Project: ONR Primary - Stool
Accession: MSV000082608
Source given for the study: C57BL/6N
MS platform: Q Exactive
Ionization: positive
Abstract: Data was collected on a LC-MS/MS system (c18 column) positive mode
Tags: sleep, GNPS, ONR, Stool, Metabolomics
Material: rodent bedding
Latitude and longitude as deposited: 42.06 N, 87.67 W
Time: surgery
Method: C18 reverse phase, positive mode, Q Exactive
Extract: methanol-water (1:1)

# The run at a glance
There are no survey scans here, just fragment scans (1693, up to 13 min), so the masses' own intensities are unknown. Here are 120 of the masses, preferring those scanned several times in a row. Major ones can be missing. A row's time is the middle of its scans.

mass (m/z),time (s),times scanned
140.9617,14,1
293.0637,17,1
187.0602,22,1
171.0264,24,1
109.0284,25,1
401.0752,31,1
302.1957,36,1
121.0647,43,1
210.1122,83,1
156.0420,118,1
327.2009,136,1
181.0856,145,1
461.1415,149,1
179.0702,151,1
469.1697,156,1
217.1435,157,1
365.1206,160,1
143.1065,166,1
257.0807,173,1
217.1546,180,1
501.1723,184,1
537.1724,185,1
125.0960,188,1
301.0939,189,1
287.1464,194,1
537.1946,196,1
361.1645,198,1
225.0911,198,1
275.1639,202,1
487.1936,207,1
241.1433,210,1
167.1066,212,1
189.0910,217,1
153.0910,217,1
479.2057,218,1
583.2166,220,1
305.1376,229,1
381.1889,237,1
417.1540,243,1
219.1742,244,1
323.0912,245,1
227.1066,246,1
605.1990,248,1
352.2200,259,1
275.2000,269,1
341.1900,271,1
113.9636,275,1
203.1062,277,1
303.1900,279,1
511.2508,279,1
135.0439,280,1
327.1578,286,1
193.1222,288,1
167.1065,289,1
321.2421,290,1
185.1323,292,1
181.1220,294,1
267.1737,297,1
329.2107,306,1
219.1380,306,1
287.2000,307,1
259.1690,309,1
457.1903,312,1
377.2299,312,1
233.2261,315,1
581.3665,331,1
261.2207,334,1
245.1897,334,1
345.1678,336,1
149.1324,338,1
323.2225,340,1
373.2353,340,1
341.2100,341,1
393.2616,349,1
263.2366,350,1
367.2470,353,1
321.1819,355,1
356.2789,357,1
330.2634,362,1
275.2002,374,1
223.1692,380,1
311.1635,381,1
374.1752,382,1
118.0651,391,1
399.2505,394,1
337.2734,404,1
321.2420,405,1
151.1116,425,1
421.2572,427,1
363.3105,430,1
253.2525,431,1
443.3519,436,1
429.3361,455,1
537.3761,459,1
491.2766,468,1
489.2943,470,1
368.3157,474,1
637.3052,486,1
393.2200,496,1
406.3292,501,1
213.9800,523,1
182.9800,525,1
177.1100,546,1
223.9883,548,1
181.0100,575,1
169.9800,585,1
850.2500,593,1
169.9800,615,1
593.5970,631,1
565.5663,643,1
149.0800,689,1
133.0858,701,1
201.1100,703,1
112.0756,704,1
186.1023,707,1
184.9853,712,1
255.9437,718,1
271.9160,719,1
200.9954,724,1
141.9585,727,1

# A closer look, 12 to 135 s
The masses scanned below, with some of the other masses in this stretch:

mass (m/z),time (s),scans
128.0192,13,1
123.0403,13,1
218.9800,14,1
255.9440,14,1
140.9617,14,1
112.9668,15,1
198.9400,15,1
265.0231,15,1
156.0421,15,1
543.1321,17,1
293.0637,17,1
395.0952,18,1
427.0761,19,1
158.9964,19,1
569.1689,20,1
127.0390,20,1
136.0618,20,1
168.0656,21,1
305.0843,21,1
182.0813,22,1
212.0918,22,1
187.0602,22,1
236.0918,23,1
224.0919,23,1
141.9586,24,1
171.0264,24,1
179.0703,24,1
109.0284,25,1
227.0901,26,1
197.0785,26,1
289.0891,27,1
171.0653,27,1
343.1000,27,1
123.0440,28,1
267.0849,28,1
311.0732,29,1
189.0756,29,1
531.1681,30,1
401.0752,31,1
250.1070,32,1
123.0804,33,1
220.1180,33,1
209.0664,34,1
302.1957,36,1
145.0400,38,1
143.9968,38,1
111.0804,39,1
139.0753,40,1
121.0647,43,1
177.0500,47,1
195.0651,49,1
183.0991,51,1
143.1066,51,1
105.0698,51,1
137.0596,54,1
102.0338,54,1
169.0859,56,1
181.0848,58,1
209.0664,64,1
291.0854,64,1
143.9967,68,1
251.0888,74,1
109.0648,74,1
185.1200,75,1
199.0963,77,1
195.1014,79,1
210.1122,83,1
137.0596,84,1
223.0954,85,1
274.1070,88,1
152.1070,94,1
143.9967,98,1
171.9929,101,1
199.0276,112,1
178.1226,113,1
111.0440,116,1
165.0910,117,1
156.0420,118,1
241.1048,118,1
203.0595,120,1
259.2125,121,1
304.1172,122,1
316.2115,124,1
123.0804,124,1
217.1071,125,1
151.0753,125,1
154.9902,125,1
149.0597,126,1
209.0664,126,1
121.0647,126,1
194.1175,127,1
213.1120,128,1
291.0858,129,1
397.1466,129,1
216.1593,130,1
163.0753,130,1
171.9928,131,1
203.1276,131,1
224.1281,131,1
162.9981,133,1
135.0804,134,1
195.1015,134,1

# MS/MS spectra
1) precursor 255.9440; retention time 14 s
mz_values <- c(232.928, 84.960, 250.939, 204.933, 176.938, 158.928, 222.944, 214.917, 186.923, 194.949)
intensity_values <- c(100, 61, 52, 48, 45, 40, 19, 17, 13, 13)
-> Likely inorganic or metal-containing ion.

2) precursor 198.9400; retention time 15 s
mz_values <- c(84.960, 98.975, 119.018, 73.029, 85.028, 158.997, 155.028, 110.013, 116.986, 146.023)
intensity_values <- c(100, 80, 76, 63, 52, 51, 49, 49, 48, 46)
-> Likely inorganic or metal-containing ion. A better scan would help confirm this.

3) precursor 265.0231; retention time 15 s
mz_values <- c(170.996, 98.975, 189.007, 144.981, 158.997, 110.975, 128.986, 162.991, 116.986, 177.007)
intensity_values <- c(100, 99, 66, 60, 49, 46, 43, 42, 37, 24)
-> Probably not a sample metabolite as such: calcium adduct ion, CaC7H13O8+.

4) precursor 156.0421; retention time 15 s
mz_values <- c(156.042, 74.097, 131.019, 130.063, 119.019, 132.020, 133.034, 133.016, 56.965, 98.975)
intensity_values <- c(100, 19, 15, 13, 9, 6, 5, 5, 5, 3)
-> Likely inorganic or metal-containing ion. A better scan would help confirm this.

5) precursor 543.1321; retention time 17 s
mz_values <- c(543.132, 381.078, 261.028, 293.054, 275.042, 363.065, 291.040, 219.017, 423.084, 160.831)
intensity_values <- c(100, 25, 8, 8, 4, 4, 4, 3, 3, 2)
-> The ion is C21H28NaO15+. A better scan would help confirm this.

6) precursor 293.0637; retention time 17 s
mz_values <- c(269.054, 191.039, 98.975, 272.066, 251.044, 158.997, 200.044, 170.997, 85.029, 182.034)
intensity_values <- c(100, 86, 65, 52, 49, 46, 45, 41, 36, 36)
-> Likely metal adduct ion.

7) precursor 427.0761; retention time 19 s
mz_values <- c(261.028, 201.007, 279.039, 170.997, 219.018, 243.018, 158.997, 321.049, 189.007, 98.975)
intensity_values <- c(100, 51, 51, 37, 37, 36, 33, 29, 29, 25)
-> Likely metal adduct ion.

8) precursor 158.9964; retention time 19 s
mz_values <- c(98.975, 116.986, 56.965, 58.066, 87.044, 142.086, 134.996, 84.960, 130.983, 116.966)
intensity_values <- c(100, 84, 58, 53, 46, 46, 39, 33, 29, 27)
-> Losses from the precursor: C2H2O to 116.986, C2H4O2 to 98.975.

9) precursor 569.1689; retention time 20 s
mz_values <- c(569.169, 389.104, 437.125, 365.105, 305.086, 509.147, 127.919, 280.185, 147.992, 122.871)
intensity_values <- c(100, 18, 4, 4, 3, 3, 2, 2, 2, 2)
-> The ion is C20H34NaO17+.
Ranked candidates for C20H34O17 [M+Na]+:
- arabinotetraose, OCC1OC(OCC2OC(OCC3OC(OCC4OC(O)C(O)C4O)C(O)C3O)C(O)C2O)C(O)C1O (0.12)
- beta-Araf-(1->2)-Araf-(1->5)-Araf-(1->5)-Araf, OCC1OC(OC2C(OCC3OC(OCC4OC(O)C(O)C4O)C(O)C3O)OC(CO)C2O)C(O)C1O (0.03)
- something else (0.85)
Assigned peaks:
- m/z 305.086 C12H17O9+
- m/z 365.105 C12H22NaO11+
- m/z 389.104 C14H22NaO11+
- m/z 509.147 C18H30NaO15+ loss of C2H4O2
- m/z 569.169 C20H34NaO17+ precursor

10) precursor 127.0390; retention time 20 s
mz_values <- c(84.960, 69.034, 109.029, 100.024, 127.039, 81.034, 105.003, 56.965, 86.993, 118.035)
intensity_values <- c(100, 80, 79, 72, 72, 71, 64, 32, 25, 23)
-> The ion is C6H7O3+. A better scan would help confirm this.

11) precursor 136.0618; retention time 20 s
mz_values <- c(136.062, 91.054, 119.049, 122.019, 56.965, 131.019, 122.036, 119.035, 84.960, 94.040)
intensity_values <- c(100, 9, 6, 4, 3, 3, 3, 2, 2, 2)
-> Best ion formula, uncertain: C5H6N5+.

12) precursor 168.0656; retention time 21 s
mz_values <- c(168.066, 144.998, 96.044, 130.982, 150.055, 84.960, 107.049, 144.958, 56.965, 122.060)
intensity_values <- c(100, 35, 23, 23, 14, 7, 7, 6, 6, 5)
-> The ion is C8H10NO3+. A better scan would help confirm this.

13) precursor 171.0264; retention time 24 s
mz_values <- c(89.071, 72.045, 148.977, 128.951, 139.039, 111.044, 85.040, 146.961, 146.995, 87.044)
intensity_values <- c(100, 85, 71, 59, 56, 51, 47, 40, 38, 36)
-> Fragments with one fitting formula: 87.044 C4H7O2+.

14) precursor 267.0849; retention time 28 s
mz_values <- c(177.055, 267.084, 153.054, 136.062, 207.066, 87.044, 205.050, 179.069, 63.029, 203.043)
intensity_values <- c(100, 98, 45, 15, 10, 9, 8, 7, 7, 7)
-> Fragments with one fitting formula: 153.054 C8H9O3+, 136.062 C5H6N5+, 87.044 C4H7O2+. Possible markers: 136.062 (protonated adenine).

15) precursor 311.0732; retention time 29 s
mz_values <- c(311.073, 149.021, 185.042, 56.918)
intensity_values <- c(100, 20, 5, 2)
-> Ion C12H16NaO8+, likely [M+Na]+ of C12H16O8; structure open.
Ranked candidates for C12H16O8 [M+Na]+:
- Cc1occc(=O)c1OC1OC(CO)C(O)C(O)C1O (0.40)
- Glucosylisomaltol, CC(=O)c1occc1OC1OC(CO)C(O)C(O)C1O (0.17)
- CC(=O)c1cc(OC2OC(CO)C(O)C(O)C2O)co1 (0.05)
- 4-(beta-d-glucopyranosyloxy)-6-methyl-2h-pyran-2-one, Cc1cc(OC2OC(CO)C(O)C(O)C2O)cc(=O)o1 (0.04)
- something else (0.34)
Assigned peaks:
- m/z 149.021 C6H6NaO3+
- m/z 185.042 C6H10NaO5+
- m/z 311.073 C12H16NaO8+ precursor

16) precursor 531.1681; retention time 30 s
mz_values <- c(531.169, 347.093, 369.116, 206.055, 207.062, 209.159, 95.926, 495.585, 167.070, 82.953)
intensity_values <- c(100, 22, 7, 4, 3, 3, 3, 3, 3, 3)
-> Losses from the precursor: C6H10O5 to 369.116, C12H20O10 to 207.062.

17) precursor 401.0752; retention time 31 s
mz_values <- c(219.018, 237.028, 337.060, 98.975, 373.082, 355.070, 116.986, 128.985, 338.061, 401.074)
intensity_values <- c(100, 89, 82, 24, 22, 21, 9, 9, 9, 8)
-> Losses from the precursor: CH2O2 to 355.070, CH2O2 + H2O to 337.060.

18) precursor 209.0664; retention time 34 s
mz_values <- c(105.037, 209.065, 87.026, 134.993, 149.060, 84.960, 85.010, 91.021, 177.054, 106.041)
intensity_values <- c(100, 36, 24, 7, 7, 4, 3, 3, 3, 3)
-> Best ion formula, uncertain: C8H17O2S2+.
Assigned peaks:
- m/z 87.026 C4H7S+
- m/z 105.037 C4H9OS+
- m/z 134.993 C4H7OS2+ loss of C4H10O
- m/z 209.065 C8H17O2S2+ precursor

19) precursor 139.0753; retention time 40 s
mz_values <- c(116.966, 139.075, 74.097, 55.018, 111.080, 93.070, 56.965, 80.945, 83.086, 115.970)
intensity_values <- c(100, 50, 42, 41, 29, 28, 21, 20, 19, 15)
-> The ion is C8H11O2+. Some main peaks are unassigned, so the spectrum may be mixed.

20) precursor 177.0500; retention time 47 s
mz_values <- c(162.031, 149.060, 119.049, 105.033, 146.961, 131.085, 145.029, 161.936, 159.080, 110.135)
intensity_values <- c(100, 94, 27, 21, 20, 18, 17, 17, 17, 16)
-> Unknown.

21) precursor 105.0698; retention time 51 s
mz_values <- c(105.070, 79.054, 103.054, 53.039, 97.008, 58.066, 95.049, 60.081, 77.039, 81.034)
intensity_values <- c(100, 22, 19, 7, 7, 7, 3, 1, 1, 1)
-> The ion is C8H9+.

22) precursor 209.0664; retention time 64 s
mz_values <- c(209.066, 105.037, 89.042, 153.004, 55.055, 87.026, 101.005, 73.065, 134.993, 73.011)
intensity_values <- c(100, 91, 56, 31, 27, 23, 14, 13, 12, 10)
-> The ion at 105.037 would be the monomer if this is a proton-bound dimer. Tentative formulas, best first: C8H17O2S2+ 0.82. The first would be C8H16O2S2 as [M+H]+. Under C8H17O2S2+: assigned product ions: 153.004 C4H9O2S2+, 134.993 C4H7OS2+, 105.037 C4H9OS+, 101.005 C4H5OS+, 89.042 C4H9S+, 87.026 C4H7S+, 73.065 C4H9O+, 73.011 C3H5S+, 55.055 C4H7+. Losses from the precursor: C4H8 to 153.004.

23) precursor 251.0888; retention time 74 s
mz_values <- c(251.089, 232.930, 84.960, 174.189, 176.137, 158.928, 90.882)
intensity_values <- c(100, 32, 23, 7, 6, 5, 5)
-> Best ion formula, uncertain: C11H16NaO5+. Another ion of the same compound would help confirm this.

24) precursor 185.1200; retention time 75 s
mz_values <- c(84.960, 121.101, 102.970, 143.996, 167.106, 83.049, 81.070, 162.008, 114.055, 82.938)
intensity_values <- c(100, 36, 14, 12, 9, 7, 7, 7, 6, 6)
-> No confident match or formula.

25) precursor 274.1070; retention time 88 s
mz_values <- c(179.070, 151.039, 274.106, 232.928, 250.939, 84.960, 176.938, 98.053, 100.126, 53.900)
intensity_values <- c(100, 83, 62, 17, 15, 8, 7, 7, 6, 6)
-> Best ion formula, uncertain: C15H16NO4+. Another ion of the same compound would help confirm this.
Assigned peaks:
- m/z 151.039 C8H7O3+
- m/z 179.070 C10H11O3+ loss of C5H5NO
- m/z 274.106 C15H16NO4+ precursor

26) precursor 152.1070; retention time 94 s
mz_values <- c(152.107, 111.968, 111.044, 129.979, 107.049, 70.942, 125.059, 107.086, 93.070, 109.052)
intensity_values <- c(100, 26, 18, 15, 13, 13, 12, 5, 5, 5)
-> Ion C9H14NO+, likely [M+H]+ of C9H13NO; structure open.

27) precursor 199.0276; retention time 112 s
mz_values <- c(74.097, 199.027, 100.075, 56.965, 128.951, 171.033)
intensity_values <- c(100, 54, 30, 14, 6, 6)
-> Unassigned.

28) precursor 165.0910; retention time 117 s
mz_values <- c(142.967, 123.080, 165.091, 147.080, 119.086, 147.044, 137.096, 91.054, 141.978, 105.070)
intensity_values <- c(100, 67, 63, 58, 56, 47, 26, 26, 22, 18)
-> The ion is C10H13O2+.
Assigned peaks:
- m/z 91.054 C7H7+ loss of C3H6O2
- m/z 105.070 C8H9+ loss of C2H4O2
- m/z 119.086 C9H11+ loss of CH2O2
- m/z 123.080 C8H11O+ loss of C2H2O
- m/z 137.096 C9H13O+ loss of CO
- m/z 147.080 C10H11O+ loss of H2O
- m/z 165.091 C10H13O2+ precursor

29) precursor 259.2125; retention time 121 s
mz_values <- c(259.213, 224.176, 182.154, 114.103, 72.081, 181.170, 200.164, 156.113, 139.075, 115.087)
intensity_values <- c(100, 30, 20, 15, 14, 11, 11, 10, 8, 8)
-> Best ion formula, uncertain: C12H27N4O2+.
Ranked candidates for C12H26N4O2 [M+H]+:
- CCCCC(O)CC(=O)NCCCCNC(=N)N (in silico) (0.11)
- something else (0.89)
Assigned peaks:
- m/z 72.081 C4H10N+
- m/z 114.103 C5H12N3+
- m/z 115.087 C5H11N2O+
- m/z 139.075 C8H11O2+
- m/z 156.113 C7H14N3O+
- m/z 181.170 C11H21N2+ loss of CH6N2O2
- m/z 182.154 C11H20NO+ loss of CH7N3O
- m/z 200.164 C11H22NO2+ loss of CH5N3
- m/z 224.176 C12H22N3O+ loss of H2O + NH3
- m/z 259.213 C12H27N4O2+ precursor

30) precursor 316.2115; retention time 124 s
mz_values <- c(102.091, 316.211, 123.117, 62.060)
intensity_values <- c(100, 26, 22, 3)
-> Ion C16H30NO5+, likely [M+H]+ of C16H29NO5; structure open.
Assigned peaks:
- m/z 102.091 C5H12NO+
- m/z 123.117 C9H15+
- m/z 316.211 C16H30NO5+ precursor

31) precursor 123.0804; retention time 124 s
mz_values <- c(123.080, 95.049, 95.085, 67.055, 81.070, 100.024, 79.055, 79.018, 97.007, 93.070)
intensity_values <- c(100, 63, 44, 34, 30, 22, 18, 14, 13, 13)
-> Ion C8H11O+, likely [M+H]+ of C8H10O; structure open.
Assigned peaks:
- m/z 67.055 C5H7+ loss of C3H4O
- m/z 79.018 C5H3O+ loss of C3H8
- m/z 79.055 C6H7+ loss of C2H4O
- m/z 81.070 C6H9+ loss of C2H2O
- m/z 93.070 C7H9+ loss of CH2O
- m/z 95.049 C6H7O+ loss of C2H4
- m/z 95.085 C7H11+ loss of CO
- m/z 123.080 C8H11O+ precursor

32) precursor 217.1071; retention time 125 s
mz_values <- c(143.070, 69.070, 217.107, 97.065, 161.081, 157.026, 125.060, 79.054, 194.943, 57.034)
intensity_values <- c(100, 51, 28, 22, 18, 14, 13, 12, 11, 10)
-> Best ion formula, uncertain: C10H17O5+.
Assigned peaks:
- m/z 57.034 C3H5O+
- m/z 69.070 C5H9+
- m/z 79.054 C6H7+
- m/z 97.065 C6H9O+
- m/z 125.060 C7H9O2+ loss of C3H8O3
- m/z 143.070 C7H11O3+ loss of C3H6O2
- m/z 161.081 C7H13O4+ loss of C3H4O
- m/z 217.107 C10H17O5+ precursor

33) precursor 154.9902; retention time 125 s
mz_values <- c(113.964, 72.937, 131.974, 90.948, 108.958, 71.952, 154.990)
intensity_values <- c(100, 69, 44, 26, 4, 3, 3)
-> Likely inorganic or metal-containing ion.

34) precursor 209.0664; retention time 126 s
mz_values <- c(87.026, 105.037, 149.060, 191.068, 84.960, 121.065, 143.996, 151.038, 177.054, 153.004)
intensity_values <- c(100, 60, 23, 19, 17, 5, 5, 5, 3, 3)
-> Best ion formula, uncertain: C8H17O2S2+.
Assigned peaks:
- m/z 87.026 C4H7S+
- m/z 105.037 C4H9OS+

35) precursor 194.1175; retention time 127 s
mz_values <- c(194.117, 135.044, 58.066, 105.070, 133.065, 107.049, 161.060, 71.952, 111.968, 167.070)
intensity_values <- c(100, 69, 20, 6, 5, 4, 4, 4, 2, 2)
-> [M]+ of C11H16NO2; a weak lead is (4-carboxyphenyl)methyl-trimethylazanium, C[N+](C)(C)Cc1ccc(C(=O)O)cc1 or something close to it.
Ranked candidates for C11H16NO2 [M]+:
- (4-carboxyphenyl)methyl-trimethylazanium, C[N+](C)(C)Cc1ccc(C(=O)O)cc1 (0.49)
- (3-carboxyphenyl)methyl-trimethylazanium, C[N+](C)(C)Cc1cccc(C(=O)O)c1 (0.06)
- something else (0.45)
Assigned peaks:
- m/z 58.066 C3H8N+
- m/z 105.070 C8H9+ loss of C3H7NO2
- m/z 107.049 C7H7O+ loss of C4H9NO
- m/z 133.065 C9H9O+ loss of C2H7NO
- m/z 135.044 C8H7O2+ loss of C3H9N
- m/z 194.117 C11H16NO2+ precursor

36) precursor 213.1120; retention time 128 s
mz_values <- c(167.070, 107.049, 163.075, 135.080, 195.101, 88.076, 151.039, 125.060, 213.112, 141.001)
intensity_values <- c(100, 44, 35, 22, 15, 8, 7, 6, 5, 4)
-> [M+H]+ of C11H16O4; best candidate, uncertain: 4-(3-hydroxypropyl)-2,6-dimethoxyphenol, COc1cc(CCCO)cc(OC)c1O. Likely class: Phenols.
Ranked candidates for C11H16O4 [M+H]+:
- 4-(3-hydroxypropyl)-2,6-dimethoxyphenol, COc1cc(CCCO)cc(OC)c1O (0.67)
- something else (0.33)
Assigned peaks:
- m/z 107.049 C7H7O+
- m/z 125.060 C7H9O2+ loss of C4H8O2
- m/z 135.080 C9H11O+ loss of C2H6O3
- m/z 151.039 C8H7O3+
- m/z 163.075 C10H11O2+
- m/z 167.070 C9H11O3+ loss of C2H6O
- m/z 195.101 C11H15O3+ loss of H2O
- m/z 213.112 C11H17O4+ precursor

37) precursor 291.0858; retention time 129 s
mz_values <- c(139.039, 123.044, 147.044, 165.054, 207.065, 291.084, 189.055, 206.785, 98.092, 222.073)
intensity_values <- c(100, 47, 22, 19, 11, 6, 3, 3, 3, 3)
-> Neutral formula C15H14O6 ([M+H]+); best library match epicatechin, SMILES Oc1cc(O)c2c(c1)OC(c1ccc(O)c(O)c1)C(O)C2. The spectrum does not separate it from 3`,4,4`,5,7-Pentahydroxyflavan (Oc1cc(O)c2c(c1)OC(c1ccc(O)c(O)c1)CC2O).
Assigned peaks:
- m/z 123.044 C7H7O2+
- m/z 139.039 C7H7O3+
- m/z 147.044 C9H7O2+
- m/z 165.054 C9H9O3+
- m/z 207.065 C11H11O4+ loss of C4H4O2
- m/z 291.084 C15H15O6+ precursor

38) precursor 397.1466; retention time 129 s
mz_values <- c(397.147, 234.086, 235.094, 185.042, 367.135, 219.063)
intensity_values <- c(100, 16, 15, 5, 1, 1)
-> [M+Na]+ of C17H26O9; a weak lead is Dihydrosyringin, COc1cc(CCCO)cc(OC)c1OC1OC(CO)C(O)C(O)C1O or something close to it. Likely class: Organooxygen compounds.
Assigned peaks:
- m/z 185.042 C6H10NaO5+
- m/z 219.063 C10H12NaO4+
- m/z 234.086 C11H15NaO4+•
- m/z 235.094 C11H16NaO4+
- m/z 367.135 C16H24NaO8+ loss of CH2O
- m/z 397.147 C17H26NaO9+ precursor

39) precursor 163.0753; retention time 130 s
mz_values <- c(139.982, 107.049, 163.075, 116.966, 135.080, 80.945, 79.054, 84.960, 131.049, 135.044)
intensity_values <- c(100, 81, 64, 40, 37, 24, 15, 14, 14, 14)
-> The ion is C10H11O2+. Possibly formed in the source.
Assigned peaks:
- m/z 79.054 C6H7+ loss of C4H4O2
- m/z 107.049 C7H7O+ loss of C3H4O
- m/z 131.049 C9H7O+ loss of CH4O
- m/z 135.044 C8H7O2+ loss of C2H4
- m/z 135.080 C9H11O+ loss of CO
- m/z 163.075 C10H11O2+ precursor

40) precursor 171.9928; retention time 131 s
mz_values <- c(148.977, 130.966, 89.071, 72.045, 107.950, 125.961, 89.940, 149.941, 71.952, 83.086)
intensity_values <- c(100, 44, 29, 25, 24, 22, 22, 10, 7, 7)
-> Likely inorganic or metal-containing ion.

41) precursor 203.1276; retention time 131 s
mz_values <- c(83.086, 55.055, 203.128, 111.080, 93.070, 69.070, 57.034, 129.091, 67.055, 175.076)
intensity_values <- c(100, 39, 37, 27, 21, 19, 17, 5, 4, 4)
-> The ion is C10H19O4+.
Ranked candidates:
- O=C(CCCCCCO)OCC(O)CO as [M+H-H2O]+ (in silico) (0.11)
- 2,3-dihydroxypropyl hept-4-enoate, CCC=CCCC(=O)OCC(O)CO as [M+H]+ (0.04)
- something else (0.85)
Assigned peaks:
- m/z 55.055 C4H7+
- m/z 57.034 C3H5O+
- m/z 67.055 C5H7+
- m/z 69.070 C5H9+
- m/z 83.086 C6H11+
- m/z 93.070 C7H9+
- m/z 111.080 C7H11O+ loss of C3H8O3
- m/z 129.091 C7H13O2+ loss of C3H6O2
- m/z 203.128 C10H19O4+ precursor

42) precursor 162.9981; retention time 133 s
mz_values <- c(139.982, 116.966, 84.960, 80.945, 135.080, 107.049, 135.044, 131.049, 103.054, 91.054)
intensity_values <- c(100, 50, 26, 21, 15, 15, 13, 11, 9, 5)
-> Likely inorganic or metal-containing ion.

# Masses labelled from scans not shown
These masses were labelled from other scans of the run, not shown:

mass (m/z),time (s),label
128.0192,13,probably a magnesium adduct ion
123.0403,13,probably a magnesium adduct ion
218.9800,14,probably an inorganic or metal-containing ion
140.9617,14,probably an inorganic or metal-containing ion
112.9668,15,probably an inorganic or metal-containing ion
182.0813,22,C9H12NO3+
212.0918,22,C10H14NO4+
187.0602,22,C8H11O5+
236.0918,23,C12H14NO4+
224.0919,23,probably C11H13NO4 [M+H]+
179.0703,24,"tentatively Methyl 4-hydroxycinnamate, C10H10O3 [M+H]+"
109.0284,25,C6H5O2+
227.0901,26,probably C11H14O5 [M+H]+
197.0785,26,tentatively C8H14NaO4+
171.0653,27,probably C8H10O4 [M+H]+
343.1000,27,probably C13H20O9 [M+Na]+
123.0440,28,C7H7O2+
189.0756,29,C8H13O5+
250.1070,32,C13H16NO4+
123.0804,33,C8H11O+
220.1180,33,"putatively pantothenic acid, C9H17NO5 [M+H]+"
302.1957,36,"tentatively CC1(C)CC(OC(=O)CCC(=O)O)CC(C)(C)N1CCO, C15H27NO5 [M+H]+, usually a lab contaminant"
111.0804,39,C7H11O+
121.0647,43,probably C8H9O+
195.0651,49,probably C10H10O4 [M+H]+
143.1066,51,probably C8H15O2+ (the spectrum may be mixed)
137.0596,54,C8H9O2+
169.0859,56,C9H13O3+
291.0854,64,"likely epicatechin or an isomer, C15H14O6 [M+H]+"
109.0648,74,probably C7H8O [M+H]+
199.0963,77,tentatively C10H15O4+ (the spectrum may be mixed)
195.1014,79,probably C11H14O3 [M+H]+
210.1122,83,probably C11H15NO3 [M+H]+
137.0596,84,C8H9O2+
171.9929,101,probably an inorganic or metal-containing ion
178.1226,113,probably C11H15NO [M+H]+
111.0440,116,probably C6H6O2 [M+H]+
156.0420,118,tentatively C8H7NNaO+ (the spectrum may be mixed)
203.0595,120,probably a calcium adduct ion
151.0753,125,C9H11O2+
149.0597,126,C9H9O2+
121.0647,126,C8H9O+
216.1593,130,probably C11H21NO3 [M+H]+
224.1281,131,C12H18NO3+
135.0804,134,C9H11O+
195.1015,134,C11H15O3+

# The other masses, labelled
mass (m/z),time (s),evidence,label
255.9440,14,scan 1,probably an inorganic or metal-containing ion
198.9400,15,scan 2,probably an inorganic or metal-containing ion
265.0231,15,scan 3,probably a calcium adduct ion
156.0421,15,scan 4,probably an inorganic or metal-containing ion
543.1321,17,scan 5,probably C21H28NaO15+
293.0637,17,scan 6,probably a metal adduct ion
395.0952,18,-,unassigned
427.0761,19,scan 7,probably a metal adduct ion
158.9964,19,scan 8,unassigned
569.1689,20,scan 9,C20H34NaO17+
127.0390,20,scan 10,probably C6H7O3+
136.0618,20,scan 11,tentatively C5H6N5+
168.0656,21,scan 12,probably C8H10NO3+
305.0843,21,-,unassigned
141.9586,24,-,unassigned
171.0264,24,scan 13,unassigned
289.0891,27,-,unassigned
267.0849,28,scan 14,unassigned
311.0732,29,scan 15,probably C12H16O8 [M+Na]+
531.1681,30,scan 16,unassigned
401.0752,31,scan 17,unassigned
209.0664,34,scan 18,tentatively C8H17O2S2+
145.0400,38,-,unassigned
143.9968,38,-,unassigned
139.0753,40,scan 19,probably C8H11O2+ (the spectrum may be mixed)
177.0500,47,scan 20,unassigned
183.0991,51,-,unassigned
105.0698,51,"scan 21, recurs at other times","probably C8H9+ (perhaps background, or a peak's tail)"
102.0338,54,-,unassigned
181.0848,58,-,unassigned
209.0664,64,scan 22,unassigned
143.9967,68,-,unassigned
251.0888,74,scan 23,tentatively C11H16NaO5+
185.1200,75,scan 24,unassigned
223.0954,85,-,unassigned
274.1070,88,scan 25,tentatively C15H16NO4+
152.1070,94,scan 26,probably C9H13NO [M+H]+
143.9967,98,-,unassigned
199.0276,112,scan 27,unassigned
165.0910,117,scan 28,C10H13O2+
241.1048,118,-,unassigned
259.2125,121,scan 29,tentatively C12H27N4O2+
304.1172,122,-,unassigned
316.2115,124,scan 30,probably C16H29NO5 [M+H]+
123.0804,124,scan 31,probably C8H10O [M+H]+
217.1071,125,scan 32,tentatively C10H17O5+
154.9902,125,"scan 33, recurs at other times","probably an inorganic or metal-containing ion (perhaps background, or a peak's tail)"
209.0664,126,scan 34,tentatively C8H17O2S2+
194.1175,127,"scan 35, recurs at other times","tentatively (4-carboxyphenyl)methyl-trimethylazanium or an isomer, C11H16NO2 [M]+, usually a lab contaminant (perhaps background, or a peak's tail)"
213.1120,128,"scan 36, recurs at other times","tentatively 4-(3-hydroxypropyl)-2,6-dimethoxyphenol, C11H16O4 [M+H]+ (perhaps background, or a peak's tail)"
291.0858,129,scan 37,"putatively epicatechin or an isomer, C15H14O6 [M+H]+"
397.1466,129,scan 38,"tentatively Dihydrosyringin or an isomer, C17H26O9 [M+Na]+"
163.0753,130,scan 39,C10H11O2+
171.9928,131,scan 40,probably an inorganic or metal-containing ion
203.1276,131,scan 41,C10H19O4+
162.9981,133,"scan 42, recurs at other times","probably an inorganic or metal-containing ion (perhaps background, or a peak's tail)"